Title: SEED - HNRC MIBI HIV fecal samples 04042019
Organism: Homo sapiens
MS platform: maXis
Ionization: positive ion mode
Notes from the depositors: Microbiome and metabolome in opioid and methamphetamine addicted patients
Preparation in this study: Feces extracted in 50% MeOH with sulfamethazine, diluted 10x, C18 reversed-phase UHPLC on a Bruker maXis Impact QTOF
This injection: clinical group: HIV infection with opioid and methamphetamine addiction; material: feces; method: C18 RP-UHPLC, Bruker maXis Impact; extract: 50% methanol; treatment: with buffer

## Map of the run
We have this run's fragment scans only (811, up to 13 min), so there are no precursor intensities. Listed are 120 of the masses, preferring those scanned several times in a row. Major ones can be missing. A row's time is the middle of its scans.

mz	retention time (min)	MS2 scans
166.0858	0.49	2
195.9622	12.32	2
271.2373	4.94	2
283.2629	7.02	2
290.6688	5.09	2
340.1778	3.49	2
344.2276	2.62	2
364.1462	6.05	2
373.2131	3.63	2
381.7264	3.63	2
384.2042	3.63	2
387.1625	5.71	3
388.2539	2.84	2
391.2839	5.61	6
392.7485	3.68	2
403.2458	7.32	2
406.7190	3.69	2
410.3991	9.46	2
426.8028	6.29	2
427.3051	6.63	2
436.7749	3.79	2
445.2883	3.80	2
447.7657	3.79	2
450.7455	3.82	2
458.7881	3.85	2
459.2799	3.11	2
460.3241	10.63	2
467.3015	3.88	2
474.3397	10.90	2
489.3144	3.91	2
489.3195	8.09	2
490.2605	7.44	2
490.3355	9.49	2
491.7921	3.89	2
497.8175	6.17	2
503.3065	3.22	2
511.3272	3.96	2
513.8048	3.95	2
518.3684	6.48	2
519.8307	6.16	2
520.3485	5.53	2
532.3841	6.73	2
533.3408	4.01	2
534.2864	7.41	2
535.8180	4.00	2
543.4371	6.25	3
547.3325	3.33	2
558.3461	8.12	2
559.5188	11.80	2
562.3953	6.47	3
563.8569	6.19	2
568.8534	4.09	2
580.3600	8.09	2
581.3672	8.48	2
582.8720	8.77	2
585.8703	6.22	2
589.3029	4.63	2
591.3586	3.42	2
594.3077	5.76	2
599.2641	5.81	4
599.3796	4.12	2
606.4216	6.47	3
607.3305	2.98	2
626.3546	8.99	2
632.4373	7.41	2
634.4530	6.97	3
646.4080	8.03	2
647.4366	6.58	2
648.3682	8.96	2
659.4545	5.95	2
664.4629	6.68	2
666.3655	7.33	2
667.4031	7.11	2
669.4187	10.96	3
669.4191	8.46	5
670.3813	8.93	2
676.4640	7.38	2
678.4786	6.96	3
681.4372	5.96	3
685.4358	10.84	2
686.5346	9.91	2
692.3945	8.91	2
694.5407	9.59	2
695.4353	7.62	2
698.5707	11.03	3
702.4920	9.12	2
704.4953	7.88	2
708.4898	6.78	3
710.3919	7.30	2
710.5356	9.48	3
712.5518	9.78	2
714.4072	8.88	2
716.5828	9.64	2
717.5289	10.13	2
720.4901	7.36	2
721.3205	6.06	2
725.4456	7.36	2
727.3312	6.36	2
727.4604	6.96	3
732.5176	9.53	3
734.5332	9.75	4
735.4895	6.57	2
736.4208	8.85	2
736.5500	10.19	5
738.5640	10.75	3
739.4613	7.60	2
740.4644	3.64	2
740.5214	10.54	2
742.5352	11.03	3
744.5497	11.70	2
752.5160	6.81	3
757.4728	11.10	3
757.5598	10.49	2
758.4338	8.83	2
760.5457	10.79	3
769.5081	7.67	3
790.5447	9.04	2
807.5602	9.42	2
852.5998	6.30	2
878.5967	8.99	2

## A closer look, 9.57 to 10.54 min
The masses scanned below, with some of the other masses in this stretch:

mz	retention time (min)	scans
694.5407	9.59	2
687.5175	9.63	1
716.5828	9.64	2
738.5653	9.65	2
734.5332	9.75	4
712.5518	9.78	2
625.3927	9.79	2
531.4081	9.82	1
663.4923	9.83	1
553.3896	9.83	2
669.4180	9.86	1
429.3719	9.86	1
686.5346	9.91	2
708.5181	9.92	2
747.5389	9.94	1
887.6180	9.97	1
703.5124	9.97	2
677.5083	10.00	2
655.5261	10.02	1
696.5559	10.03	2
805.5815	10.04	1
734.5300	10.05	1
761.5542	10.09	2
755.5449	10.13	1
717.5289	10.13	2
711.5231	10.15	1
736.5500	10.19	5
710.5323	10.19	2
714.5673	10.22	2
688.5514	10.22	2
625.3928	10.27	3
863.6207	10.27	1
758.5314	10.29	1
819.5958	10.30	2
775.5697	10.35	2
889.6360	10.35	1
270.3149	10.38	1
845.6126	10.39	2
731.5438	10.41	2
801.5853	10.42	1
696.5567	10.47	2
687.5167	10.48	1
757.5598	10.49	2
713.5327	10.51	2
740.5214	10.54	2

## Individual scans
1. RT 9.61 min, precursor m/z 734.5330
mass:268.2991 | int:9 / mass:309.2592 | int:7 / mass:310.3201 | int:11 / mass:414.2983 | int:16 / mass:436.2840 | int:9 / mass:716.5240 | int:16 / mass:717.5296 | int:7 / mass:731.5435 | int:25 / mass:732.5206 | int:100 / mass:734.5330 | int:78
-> Tentative composition C44H73NNaO6+.

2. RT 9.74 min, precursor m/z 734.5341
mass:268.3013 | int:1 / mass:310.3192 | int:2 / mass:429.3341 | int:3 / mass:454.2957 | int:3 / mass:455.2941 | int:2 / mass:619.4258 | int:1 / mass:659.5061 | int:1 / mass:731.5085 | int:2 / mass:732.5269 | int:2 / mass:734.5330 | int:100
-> Tentative composition C44H73NNaO6+. This scan alone may not settle the call.

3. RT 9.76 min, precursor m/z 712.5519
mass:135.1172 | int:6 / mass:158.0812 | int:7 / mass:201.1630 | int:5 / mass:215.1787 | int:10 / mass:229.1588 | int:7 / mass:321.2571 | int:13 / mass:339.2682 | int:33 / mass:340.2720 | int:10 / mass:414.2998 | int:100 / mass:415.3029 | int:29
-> [M+H]+ of C44H73NO6; a weak lead is CCCCCC=CCC=CCCCCCCCC(=O)OC1CCC2(C)C(CCC3C2CC(O)C2(C)C(C(C)CCC(=O)NCC(=O)O)CCC32)C1 or something close to it. Likely class: Steroids and steroid derivatives.
Peak formulas, by exact mass:
- 414.2998 C26H40NO3+
- 339.2682 C24H35O+
- 321.2571 C24H33+
- 229.1588 C16H21O+
- 215.1787 C16H23+
- 201.1630 C15H21+
- 158.0812 C7H12NO3+
- 135.1172 C10H15+

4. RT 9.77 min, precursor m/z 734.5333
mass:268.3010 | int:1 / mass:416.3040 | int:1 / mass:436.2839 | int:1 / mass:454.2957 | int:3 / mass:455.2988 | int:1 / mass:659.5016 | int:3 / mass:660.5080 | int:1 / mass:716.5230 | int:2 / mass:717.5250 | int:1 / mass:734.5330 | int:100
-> Appears at about the same time as scan 3, and the two masses fit one molecule, C44H73NO6, as [M+H]+ there and [M+Na]+ here. That would make the ion C44H73NNaO6+.
Peak formulas, by exact mass:
- 734.5330 C44H73NNaO6+ precursor
- 716.5230 C44H71NNaO5+
- 454.2957 C28H40NO4+
- 436.2839 C28H38NO3+
- 416.3040 C28H41NaO+•
Ranked candidates for C44H73NO6 [M+Na]+:
- CCCCCC=CCC=CCCCCCCCC(=O)OC1CCC2(C)C(CCC3C2CC(O)C2(C)C(C(C)CCC(=O)NCC(=O)O)CCC32)C1, p=0.48
- CCCCCC=CCC=CCCCCCCCC(=O)OC1CCC2(C)C(C1)CC(O)C1C2CCC2(C)C(C(C)CCC(=O)NCC(=O)O)CCC12 (in silico), p=0.07
- none of these, p=0.45

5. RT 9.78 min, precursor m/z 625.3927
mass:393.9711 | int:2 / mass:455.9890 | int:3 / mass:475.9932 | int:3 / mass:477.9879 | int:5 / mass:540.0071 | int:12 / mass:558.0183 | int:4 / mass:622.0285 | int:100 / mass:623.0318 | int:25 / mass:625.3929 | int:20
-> Tentative composition C32H58NaO10+. This ion alone may not settle the call. Some main peaks are unassigned, so the spectrum may be mixed.

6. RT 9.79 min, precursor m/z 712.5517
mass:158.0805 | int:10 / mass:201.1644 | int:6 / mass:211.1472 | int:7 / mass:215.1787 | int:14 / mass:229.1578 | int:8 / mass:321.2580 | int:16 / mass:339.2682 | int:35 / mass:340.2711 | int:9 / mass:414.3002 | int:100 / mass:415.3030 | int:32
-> [M+H]+ of C44H73NO6; a weak lead is CCCCCC=CCC=CCCCCCCCC(=O)OC1CCC2(C)C(CCC3C2CC(O)C2(C)C(C(C)CCC(=O)NCC(=O)O)CCC32)C1 or something close to it. Likely class: Steroids and steroid derivatives. This scan alone may not settle the call.
Peak formulas, by exact mass:
- 414.3002 C26H40NO3+
- 339.2682 C24H35O+
- 321.2580 C24H33+
- 229.1578 C16H21O+
- 215.1787 C16H23+
- 211.1472 C16H19+
- 201.1644 C15H21+
- 158.0805 C7H12NO3+

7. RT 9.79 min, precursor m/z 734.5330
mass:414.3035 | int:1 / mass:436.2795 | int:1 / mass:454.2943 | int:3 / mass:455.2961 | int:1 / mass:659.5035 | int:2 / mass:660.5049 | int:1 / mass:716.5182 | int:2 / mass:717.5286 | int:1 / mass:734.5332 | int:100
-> Appears at about the same time as scan 3, and together they fit one molecule, C44H73NO6, as [M+H]+ there and [M+Na]+ here. That would make the ion C44H73NNaO6+.
Peak formulas, by exact mass:
- 734.5332 C44H73NNaO6+ precursor
- 717.5286 C44H72NNaO5+•
- 716.5182 C44H71NNaO5+
- 659.5035 C44H67O4+
- 436.2795 C26H39NNaO3+
Ranked candidates for C44H73NO6 [M+Na]+:
- CCCCCC=CCC=CCCCCCCCC(=O)OC1CCC2(C)C(CCC3C2CC(O)C2(C)C(C(C)CCC(=O)NCC(=O)O)CCC32)C1, p=0.48
- CCCCCC=CCC=CCCCCCCCC(=O)OC1CCC2(C)C(C1)CC(O)C1C2CCC2(C)C(C(C)CCC(=O)NCC(=O)O)CCC12 (in silico), p=0.07
- none of these, p=0.45

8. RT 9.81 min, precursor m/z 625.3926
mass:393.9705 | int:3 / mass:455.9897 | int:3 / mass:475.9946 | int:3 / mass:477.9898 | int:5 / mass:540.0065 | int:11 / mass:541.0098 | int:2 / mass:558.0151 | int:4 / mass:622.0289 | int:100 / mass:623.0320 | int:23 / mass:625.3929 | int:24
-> Tentative composition C32H58NaO10+. This ion alone may not settle the call. Some main peaks are unassigned, so the spectrum may be mixed.

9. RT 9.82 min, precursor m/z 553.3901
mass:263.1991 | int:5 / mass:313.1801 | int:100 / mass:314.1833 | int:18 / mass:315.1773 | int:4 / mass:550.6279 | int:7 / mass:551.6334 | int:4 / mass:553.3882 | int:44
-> C30H58NaO5S+; most likely C30H58O5S as [M+Na]+. No structure assigned.
Peak formulas, by exact mass:
- 553.3882 C30H58NaO5S+ precursor
- 313.1801 C15H30NaO3S+
Ranked candidates for C30H58O5S [M+Na]+:
- Didodecyl 3,3'-sulphinylbispropionate, CCCCCCCCCCCCOC(=O)CC[S+]([O-])CCC(=O)OCCCCCCCCCCCC, p=0.37
- none of these, p=0.63

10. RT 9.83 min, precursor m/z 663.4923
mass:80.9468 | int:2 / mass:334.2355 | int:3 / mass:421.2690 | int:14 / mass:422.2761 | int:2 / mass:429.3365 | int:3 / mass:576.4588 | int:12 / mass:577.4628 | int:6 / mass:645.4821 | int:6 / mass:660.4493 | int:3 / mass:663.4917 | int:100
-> The ion is C36H68N2NaO7+. Likely class: Carboxylic acids and derivatives.
Peak formulas, by exact mass:
- 663.4917 C36H68N2NaO7+ precursor
- 645.4821 C36H66N2NaO6+

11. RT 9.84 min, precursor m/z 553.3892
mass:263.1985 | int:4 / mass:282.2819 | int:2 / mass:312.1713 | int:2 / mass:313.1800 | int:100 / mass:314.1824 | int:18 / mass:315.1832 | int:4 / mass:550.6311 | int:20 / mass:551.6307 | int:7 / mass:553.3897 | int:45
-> Tentative composition C30H58NaO5S+.
Peak formulas, by exact mass:
- 553.3897 C30H58NaO5S+ precursor
- 313.1800 C15H30NaO3S+
Ranked candidates for C30H58O5S [M+Na]+:
- Didodecyl 3,3'-sulphinylbispropionate, CCCCCCCCCCCCOC(=O)CC[S+]([O-])CCC(=O)OCCCCCCCCCCCC, p=0.37
- none of these, p=0.63

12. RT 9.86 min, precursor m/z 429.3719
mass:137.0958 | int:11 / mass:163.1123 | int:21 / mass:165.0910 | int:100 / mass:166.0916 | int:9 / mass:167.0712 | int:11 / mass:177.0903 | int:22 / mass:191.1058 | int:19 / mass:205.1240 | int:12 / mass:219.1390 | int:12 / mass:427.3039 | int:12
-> C29H49O2+; most likely C29H48O2 as [M+H]+. No structure assigned. Likely class: Prenol lipids.
Peak formulas, by exact mass:
- 191.1058 C12H15O2+
- 177.0903 C11H13O2+
- 165.0910 C10H13O2+
- 163.1123 C11H15O+
- 137.0958 C9H13O+

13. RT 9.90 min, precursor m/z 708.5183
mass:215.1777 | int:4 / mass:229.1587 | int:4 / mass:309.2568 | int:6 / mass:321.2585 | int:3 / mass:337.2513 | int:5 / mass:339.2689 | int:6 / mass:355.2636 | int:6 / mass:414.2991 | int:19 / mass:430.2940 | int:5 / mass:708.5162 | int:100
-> Tentative formulas, best first: C44H70NO6+, score 0.31.

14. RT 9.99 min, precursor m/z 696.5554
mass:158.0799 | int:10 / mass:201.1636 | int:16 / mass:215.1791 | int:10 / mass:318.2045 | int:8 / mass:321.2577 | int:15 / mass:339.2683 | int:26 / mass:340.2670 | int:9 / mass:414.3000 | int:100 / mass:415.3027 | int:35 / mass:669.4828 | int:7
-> Tentative composition C44H74NO5+.
Peak formulas, by exact mass:
- 414.3000 C26H40NO3+
- 339.2683 C24H35O+
- 321.2577 C24H33+
- 318.2045 C19H28NO3+
- 215.1791 C16H23+
- 201.1636 C15H21+
- 158.0799 C7H12NO3+

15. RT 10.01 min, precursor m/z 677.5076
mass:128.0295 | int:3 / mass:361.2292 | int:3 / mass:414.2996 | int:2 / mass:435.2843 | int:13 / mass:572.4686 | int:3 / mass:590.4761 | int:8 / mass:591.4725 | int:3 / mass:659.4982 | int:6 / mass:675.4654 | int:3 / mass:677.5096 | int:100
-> [M+Na]+ of C37H70N2O7; a weak lead is CC(C)CCCCCCCCCCCC(=O)OC(CCCCCCCCCCCC(C)C)CC(=O)NCC(=O)NC(CO)C(=O)O or something close to it.
Peak formulas, by exact mass:
- 677.5096 C37H70N2NaO7+ precursor
- 659.4982 C37H68N2NaO6+
- 572.4686 C36H62NO4+
- 435.2843 C22H40N2NaO5+
- 361.2292 C15H34N2NaO6+

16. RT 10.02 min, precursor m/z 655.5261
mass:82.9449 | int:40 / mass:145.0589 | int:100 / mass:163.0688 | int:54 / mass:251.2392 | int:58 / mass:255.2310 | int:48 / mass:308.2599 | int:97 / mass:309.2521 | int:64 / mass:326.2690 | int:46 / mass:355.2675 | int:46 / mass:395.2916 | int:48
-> Comes out with scan 15, and together they fit one molecule, C37H70N2O7, as [M+Na]+ there and [M+H]+ here. That would make the ion C37H71N2O7+.

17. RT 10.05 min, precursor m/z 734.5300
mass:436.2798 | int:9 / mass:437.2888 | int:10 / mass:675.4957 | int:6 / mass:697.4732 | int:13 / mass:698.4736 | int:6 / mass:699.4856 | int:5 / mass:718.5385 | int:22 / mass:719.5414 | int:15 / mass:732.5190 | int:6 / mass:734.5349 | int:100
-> Tentative composition C44H73NNaO6+. This ion alone may not settle the call.

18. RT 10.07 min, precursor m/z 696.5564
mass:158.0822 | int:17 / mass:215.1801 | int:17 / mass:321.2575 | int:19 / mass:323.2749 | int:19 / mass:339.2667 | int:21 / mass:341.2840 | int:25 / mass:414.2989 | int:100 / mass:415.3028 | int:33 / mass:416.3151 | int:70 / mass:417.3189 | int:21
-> [M+H]+ of C44H73NO5; a weak lead is CCCCCC=CCC=CCCCCCCCC(=O)OC1CCC2(C)C(CCC3C2CCC2(C)C(C(C)CCC(=O)NCC(=O)O)CCC32)C1 or something close to it. Likely class: Steroids and steroid derivatives.
Peak formulas, by exact mass:
- 416.3151 C26H42NO3+
- 414.2989 C26H40NO3+
- 341.2840 C24H37O+
- 339.2667 C24H35O+
- 321.2575 C24H33+
- 215.1801 C16H23+
Ranked candidates for C44H73NO5 [M+H]+:
- CCCCCC=CCC=CCCCCCCCC(=O)OC1CCC2(C)C(CCC3C2CCC2(C)C(C(C)CCC(=O)NCC(=O)O)CCC32)C1, p=0.41
- none of these, p=0.59

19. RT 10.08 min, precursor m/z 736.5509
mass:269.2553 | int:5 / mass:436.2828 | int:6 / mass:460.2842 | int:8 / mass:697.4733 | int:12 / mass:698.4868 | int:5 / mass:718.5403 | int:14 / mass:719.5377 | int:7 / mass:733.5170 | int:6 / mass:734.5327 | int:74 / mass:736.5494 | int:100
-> Tentative composition C44H75NNaO6+. This scan alone may not settle the call.

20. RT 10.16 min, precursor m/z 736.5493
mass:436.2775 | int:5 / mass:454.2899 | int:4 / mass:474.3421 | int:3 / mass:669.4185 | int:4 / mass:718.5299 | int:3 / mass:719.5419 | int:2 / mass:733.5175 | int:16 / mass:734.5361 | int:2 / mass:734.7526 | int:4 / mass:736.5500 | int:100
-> Tentative composition C44H75NNaO6+. This scan alone may not settle the call.

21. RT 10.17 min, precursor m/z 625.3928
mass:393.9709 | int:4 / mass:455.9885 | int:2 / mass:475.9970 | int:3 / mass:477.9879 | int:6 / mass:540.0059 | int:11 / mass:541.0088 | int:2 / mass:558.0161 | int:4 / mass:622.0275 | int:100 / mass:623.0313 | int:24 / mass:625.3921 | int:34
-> Tentative composition C34H57O10+. The call may need more than this one scan. Some main peaks are unassigned, so the spectrum may be mixed.

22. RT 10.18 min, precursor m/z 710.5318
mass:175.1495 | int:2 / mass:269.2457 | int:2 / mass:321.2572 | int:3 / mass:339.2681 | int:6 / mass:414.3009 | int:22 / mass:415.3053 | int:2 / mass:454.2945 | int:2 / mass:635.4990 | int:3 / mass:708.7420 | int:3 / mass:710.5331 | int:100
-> [M+Na]+ of C42H73NO6; a weak lead is CCCCCCCCCCCCCCCC(=O)OC1CCC2(C)C(CCC3C2CC(O)C2(C)C(C(C)CCC(=O)NCC(=O)O)CCC32)C1 or something close to it. Likely class: Steroids and steroid derivatives. This ion alone may not settle the call.
Peak formulas, by exact mass:
- 710.5331 C42H73NNaO6+ precursor
- 635.4990 C40H68NaO4+
- 414.3009 C26H40NO3+
- 339.2681 C24H35O+
- 321.2572 C24H33+
- 269.2457 C17H33O2+

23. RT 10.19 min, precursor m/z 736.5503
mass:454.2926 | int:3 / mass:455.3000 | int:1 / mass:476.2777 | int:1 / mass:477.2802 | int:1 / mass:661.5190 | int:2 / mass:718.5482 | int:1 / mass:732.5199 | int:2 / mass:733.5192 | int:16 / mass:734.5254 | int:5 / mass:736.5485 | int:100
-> C44H75NNaO6+; most likely C44H75NO6 as [M+Na]+. No structure assigned.

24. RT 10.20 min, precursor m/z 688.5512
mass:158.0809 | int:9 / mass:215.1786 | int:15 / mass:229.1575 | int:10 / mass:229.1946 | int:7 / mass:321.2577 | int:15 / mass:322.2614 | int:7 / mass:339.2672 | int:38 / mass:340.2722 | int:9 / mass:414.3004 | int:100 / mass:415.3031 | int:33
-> Appears at about the same time as scan 22, and the two masses fit one molecule, C42H73NO6, as [M+Na]+ there and [M+H]+ here. [M+H]+ of C42H73NO6; a weak lead is CCCCCCCCCCCCCCCC(=O)OC1CCC2(C)C(CCC3C2CC(O)C2(C)C(C(C)CCC(=O)NCC(=O)O)CCC32)C1 or something close to it. Likely class: Steroids and steroid derivatives.
Peak formulas, by exact mass:
- 414.3004 C26H40NO3+
- 339.2672 C24H35O+
- 321.2577 C24H33+
- 229.1946 C17H25+
- 229.1575 C16H21O+
- 215.1786 C16H23+
- 158.0809 C7H12NO3+

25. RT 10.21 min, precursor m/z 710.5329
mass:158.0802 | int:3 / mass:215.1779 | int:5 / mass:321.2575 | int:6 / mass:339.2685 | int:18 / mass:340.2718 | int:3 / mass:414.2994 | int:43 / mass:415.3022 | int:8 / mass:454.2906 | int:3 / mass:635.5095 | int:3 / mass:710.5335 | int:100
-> [M+Na]+ of C42H73NO6; a weak lead is CCCCCCCCCCCCCCCC(=O)OC1CCC2(C)C(CCC3C2CC(O)C2(C)C(C(C)CCC(=O)NCC(=O)O)CCC32)C1 or something close to it. Likely class: Steroids and steroid derivatives. This ion alone may not settle the call.
Peak formulas, by exact mass:
- 710.5335 C42H73NNaO6+ precursor
- 454.2906 C26H41NNaO4+
- 339.2685 C24H35O+
- 321.2575 C24H33+
- 215.1779 C16H23+
- 158.0802 C7H12NO3+

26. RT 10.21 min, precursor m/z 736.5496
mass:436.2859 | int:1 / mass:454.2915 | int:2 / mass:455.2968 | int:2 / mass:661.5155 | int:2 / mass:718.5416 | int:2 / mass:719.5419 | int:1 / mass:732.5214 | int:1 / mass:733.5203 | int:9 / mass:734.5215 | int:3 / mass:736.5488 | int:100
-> C44H75NNaO6+; most likely C44H75NO6 as [M+Na]+. No structure assigned.

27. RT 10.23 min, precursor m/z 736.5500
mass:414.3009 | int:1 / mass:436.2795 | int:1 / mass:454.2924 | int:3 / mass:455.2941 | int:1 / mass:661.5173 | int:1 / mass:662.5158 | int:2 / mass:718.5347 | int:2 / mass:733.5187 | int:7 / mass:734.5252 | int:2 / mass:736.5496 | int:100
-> C44H75NNaO6+; most likely C44H75NO6 as [M+Na]+. No structure assigned.

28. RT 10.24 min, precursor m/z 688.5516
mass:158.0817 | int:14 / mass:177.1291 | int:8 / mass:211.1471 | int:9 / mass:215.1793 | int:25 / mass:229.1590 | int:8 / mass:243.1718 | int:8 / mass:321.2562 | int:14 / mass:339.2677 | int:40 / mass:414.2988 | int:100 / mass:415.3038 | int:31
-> Appears at about the same time as scan 22, and together they fit one molecule, C42H73NO6, as [M+Na]+ there and [M+H]+ here. [M+H]+ of C42H73NO6; a weak lead is CCCCCCCCCCCCCCCC(=O)OC1CCC2(C)C(CCC3C2CC(O)C2(C)C(C(C)CCC(=O)NCC(=O)O)CCC32)C1 or something close to it. Likely class: Steroids and steroid derivatives.
Peak formulas, by exact mass:
- 414.2988 C26H40NO3+
- 339.2677 C24H35O+
- 321.2562 C24H33+
- 229.1590 C16H21O+
- 215.1793 C16H23+
- 211.1471 C16H19+
- 158.0817 C7H12NO3+

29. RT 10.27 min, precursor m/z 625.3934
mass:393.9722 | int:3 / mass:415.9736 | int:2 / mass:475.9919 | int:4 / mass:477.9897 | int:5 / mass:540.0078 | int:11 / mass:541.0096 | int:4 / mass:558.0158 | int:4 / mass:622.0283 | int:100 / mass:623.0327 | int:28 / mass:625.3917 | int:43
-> Tentative composition C32H58NaO10+. This ion alone may not settle the call. Some main peaks are unassigned, so the spectrum may be mixed.

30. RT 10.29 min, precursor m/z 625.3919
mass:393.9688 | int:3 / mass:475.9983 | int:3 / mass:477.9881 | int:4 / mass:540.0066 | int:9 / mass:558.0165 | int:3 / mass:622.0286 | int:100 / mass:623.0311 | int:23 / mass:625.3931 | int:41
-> Tentative composition C32H58NaO10+. This ion alone may not settle the call. Some main peaks are unassigned, so the spectrum may be mixed.

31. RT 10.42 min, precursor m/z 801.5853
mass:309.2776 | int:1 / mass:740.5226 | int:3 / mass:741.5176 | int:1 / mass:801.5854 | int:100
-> Tentative composition C46H82NaO9+. This ion alone may not settle the call.

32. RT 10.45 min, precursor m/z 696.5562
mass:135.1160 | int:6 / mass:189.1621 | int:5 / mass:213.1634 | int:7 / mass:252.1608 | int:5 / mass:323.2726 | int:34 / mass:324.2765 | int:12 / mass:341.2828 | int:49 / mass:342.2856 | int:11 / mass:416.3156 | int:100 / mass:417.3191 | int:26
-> [M+H]+ of C44H73NO5; probably CCCCCC=CCC=CCCCCCCCC(=O)OC1CCC2(C)C(CCC3C2CCC2(C)C(C(C)CCC(=O)NCC(=O)O)CCC32)C1 or a near isomer. Likely class: Steroids and steroid derivatives.
Peak formulas, by exact mass:
- 416.3156 C26H42NO3+
- 341.2828 C24H37O+
- 323.2726 C24H35+
- 213.1634 C16H21+
- 189.1621 C14H21+
- 135.1160 C10H15+

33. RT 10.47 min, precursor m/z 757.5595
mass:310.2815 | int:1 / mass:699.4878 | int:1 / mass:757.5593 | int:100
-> Tentative composition C44H78NaO8+. This ion alone may not settle the call.

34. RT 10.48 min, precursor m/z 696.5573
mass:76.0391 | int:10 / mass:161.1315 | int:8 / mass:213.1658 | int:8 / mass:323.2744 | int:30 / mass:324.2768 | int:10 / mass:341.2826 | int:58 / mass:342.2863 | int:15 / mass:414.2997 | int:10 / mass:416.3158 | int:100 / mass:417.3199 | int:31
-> [M+H]+ of C44H73NO5; probably CCCCCC=CCC=CCCCCCCCC(=O)OC1CCC2(C)C(CCC3C2CCC2(C)C(C(C)CCC(=O)NCC(=O)O)CCC32)C1 or a near isomer. Likely class: Steroids and steroid derivatives.
Peak formulas, by exact mass:
- 416.3158 C26H42NO3+
- 414.2997 C26H40NO3+
- 341.2826 C24H37O+
- 323.2744 C24H35+
- 161.1315 C12H17+
- 76.0391 C2H6NO2+

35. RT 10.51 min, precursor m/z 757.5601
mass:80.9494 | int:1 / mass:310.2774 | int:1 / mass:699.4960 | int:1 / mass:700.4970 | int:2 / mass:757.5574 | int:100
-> Tentative composition C44H78NaO8+. This ion alone may not settle the call.

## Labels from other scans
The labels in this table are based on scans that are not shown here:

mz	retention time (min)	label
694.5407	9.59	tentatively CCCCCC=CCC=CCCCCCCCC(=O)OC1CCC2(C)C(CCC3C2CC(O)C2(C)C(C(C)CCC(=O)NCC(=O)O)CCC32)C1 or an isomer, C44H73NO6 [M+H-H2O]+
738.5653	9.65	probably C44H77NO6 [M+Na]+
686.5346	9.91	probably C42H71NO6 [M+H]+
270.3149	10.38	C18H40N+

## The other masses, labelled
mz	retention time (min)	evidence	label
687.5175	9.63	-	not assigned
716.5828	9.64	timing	probably [M+H]+ of the molecule that gives 738.5653 (C44H77NO6)
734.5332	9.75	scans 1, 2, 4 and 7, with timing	probably [M+Na]+ of the molecule that gives 712.5518 (C44H73NO6)
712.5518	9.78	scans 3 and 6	tentatively CCCCCC=CCC=CCCCCCCCC(=O)OC1CCC2(C)C(CCC3C2CC(O)C2(C)C(C(C)CCC(=O)NCC(=O)O)CCC32)C1 or an isomer, C44H73NO6 [M+H]+
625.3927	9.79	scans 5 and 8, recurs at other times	tentatively C32H58NaO10+ (the spectrum may be mixed) (perhaps background, or a peak's tail)
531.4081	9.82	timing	probably [M+H]+ of the molecule that gives 553.3896 (C30H58O5S)
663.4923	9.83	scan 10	C36H68N2NaO7+
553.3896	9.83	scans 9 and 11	probably C30H58O5S [M+Na]+
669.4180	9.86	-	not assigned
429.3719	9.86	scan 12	probably C29H48O2 [M+H]+
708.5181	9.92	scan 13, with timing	probably [M+Na]+ of the molecule that gives 686.5346 (C42H71NO6)
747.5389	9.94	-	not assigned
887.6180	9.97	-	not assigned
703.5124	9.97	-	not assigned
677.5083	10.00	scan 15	tentatively CC(C)CCCCCCCCCCCC(=O)OC(CCCCCCCCCCCC(C)C)CC(=O)NCC(=O)NC(CO)C(=O)O or an isomer, C37H70N2O7 [M+Na]+
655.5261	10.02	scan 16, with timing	probably [M+H]+ of the molecule that gives 677.5083 (C37H70N2O7)
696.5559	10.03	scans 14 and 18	tentatively CCCCCC=CCC=CCCCCCCCC(=O)OC1CCC2(C)C(CCC3C2CCC2(C)C(C(C)CCC(=O)NCC(=O)O)CCC32)C1 or an isomer, C44H73NO5 [M+H]+
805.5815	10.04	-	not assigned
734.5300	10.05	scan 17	tentatively C44H73NNaO6+
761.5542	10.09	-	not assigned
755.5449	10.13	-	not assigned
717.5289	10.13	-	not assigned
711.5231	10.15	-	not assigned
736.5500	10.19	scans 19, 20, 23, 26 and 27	probably C44H75NO6 [M+Na]+
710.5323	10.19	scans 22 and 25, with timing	probably [M+Na]+ of the molecule that gives 688.5514 (C42H73NO6)
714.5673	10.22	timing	probably [M+H]+ of the molecule that gives 736.5500 (C44H75NO6)
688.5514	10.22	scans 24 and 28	tentatively CCCCCCCCCCCCCCCC(=O)OC1CCC2(C)C(CCC3C2CC(O)C2(C)C(C(C)CCC(=O)NCC(=O)O)CCC32)C1 or an isomer, C42H73NO6 [M+H]+
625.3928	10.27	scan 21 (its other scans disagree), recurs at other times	tentatively C34H57O10+ (the spectrum may be mixed) (perhaps background, or a peak's tail)
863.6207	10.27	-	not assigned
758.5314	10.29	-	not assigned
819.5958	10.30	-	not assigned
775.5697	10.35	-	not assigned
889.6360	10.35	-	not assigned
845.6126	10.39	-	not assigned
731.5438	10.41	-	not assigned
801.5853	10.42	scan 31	tentatively C46H82NaO9+
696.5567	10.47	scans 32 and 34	likely CCCCCC=CCC=CCCCCCCCC(=O)OC1CCC2(C)C(CCC3C2CCC2(C)C(C(C)CCC(=O)NCC(=O)O)CCC32)C1 or an isomer, C44H73NO5 [M+H]+
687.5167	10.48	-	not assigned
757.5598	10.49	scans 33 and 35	tentatively C44H78NaO8+
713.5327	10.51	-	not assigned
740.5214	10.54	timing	probably [M+2Na-H]+ of the molecule that gives 696.5567 (C44H73NO5)

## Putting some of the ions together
- At 9.65 min, 2 masses probably come from one molecule, C44H77NO6: 738.5653 [M+Na]+ and 716.5828 [M+H]+.
- At 9.78 min, 2 masses probably come from one molecule, tentatively CCCCCC=CCC=CCCCCCCCC(=O)OC1CCC2(C)C(CCC3C2CC(O)C2(C)C(C(C)CCC(=O)NCC(=O)O)CCC32)C1 or an isomer (C44H73NO6): 712.5518 [M+H]+ and 734.5332 [M+Na]+.
- At 9.83 min, 2 masses probably come from one molecule, C30H58O5S: 553.3896 [M+Na]+ and 531.4081 [M+H]+.
- At 9.91 min, 2 masses probably come from one molecule, C42H71NO6: 686.5346 [M+H]+ and 708.5181 [M+Na]+.
- At 10.00 min, 2 masses probably come from one molecule, tentatively CC(C)CCCCCCCCCCCC(=O)OC(CCCCCCCCCCCC(C)C)CC(=O)NCC(=O)NC(CO)C(=O)O or an isomer (C37H70N2O7): 677.5083 [M+Na]+ and 655.5261 [M+H]+.
- At 10.19 min, 2 masses probably come from one molecule, C44H75NO6: 736.5500 [M+Na]+ and 714.5673 [M+H]+.
- At 10.22 min, 2 masses probably come from one molecule, tentatively CCCCCCCCCCCCCCCC(=O)OC1CCC2(C)C(CCC3C2CC(O)C2(C)C(C(C)CCC(=O)NCC(=O)O)CCC32)C1 or an isomer (C42H73NO6): 688.5514 [M+H]+ and 710.5323 [M+Na]+.
- At 10.47 min, 2 masses probably come from one molecule, likely CCCCCC=CCC=CCCCCCCCC(=O)OC1CCC2(C)C(CCC3C2CCC2(C)C(C(C)CCC(=O)NCC(=O)O)CCC32)C1 or an isomer (C44H73NO5): 696.5567 [M+H]+ and 740.5214 [M+2Na-H]+.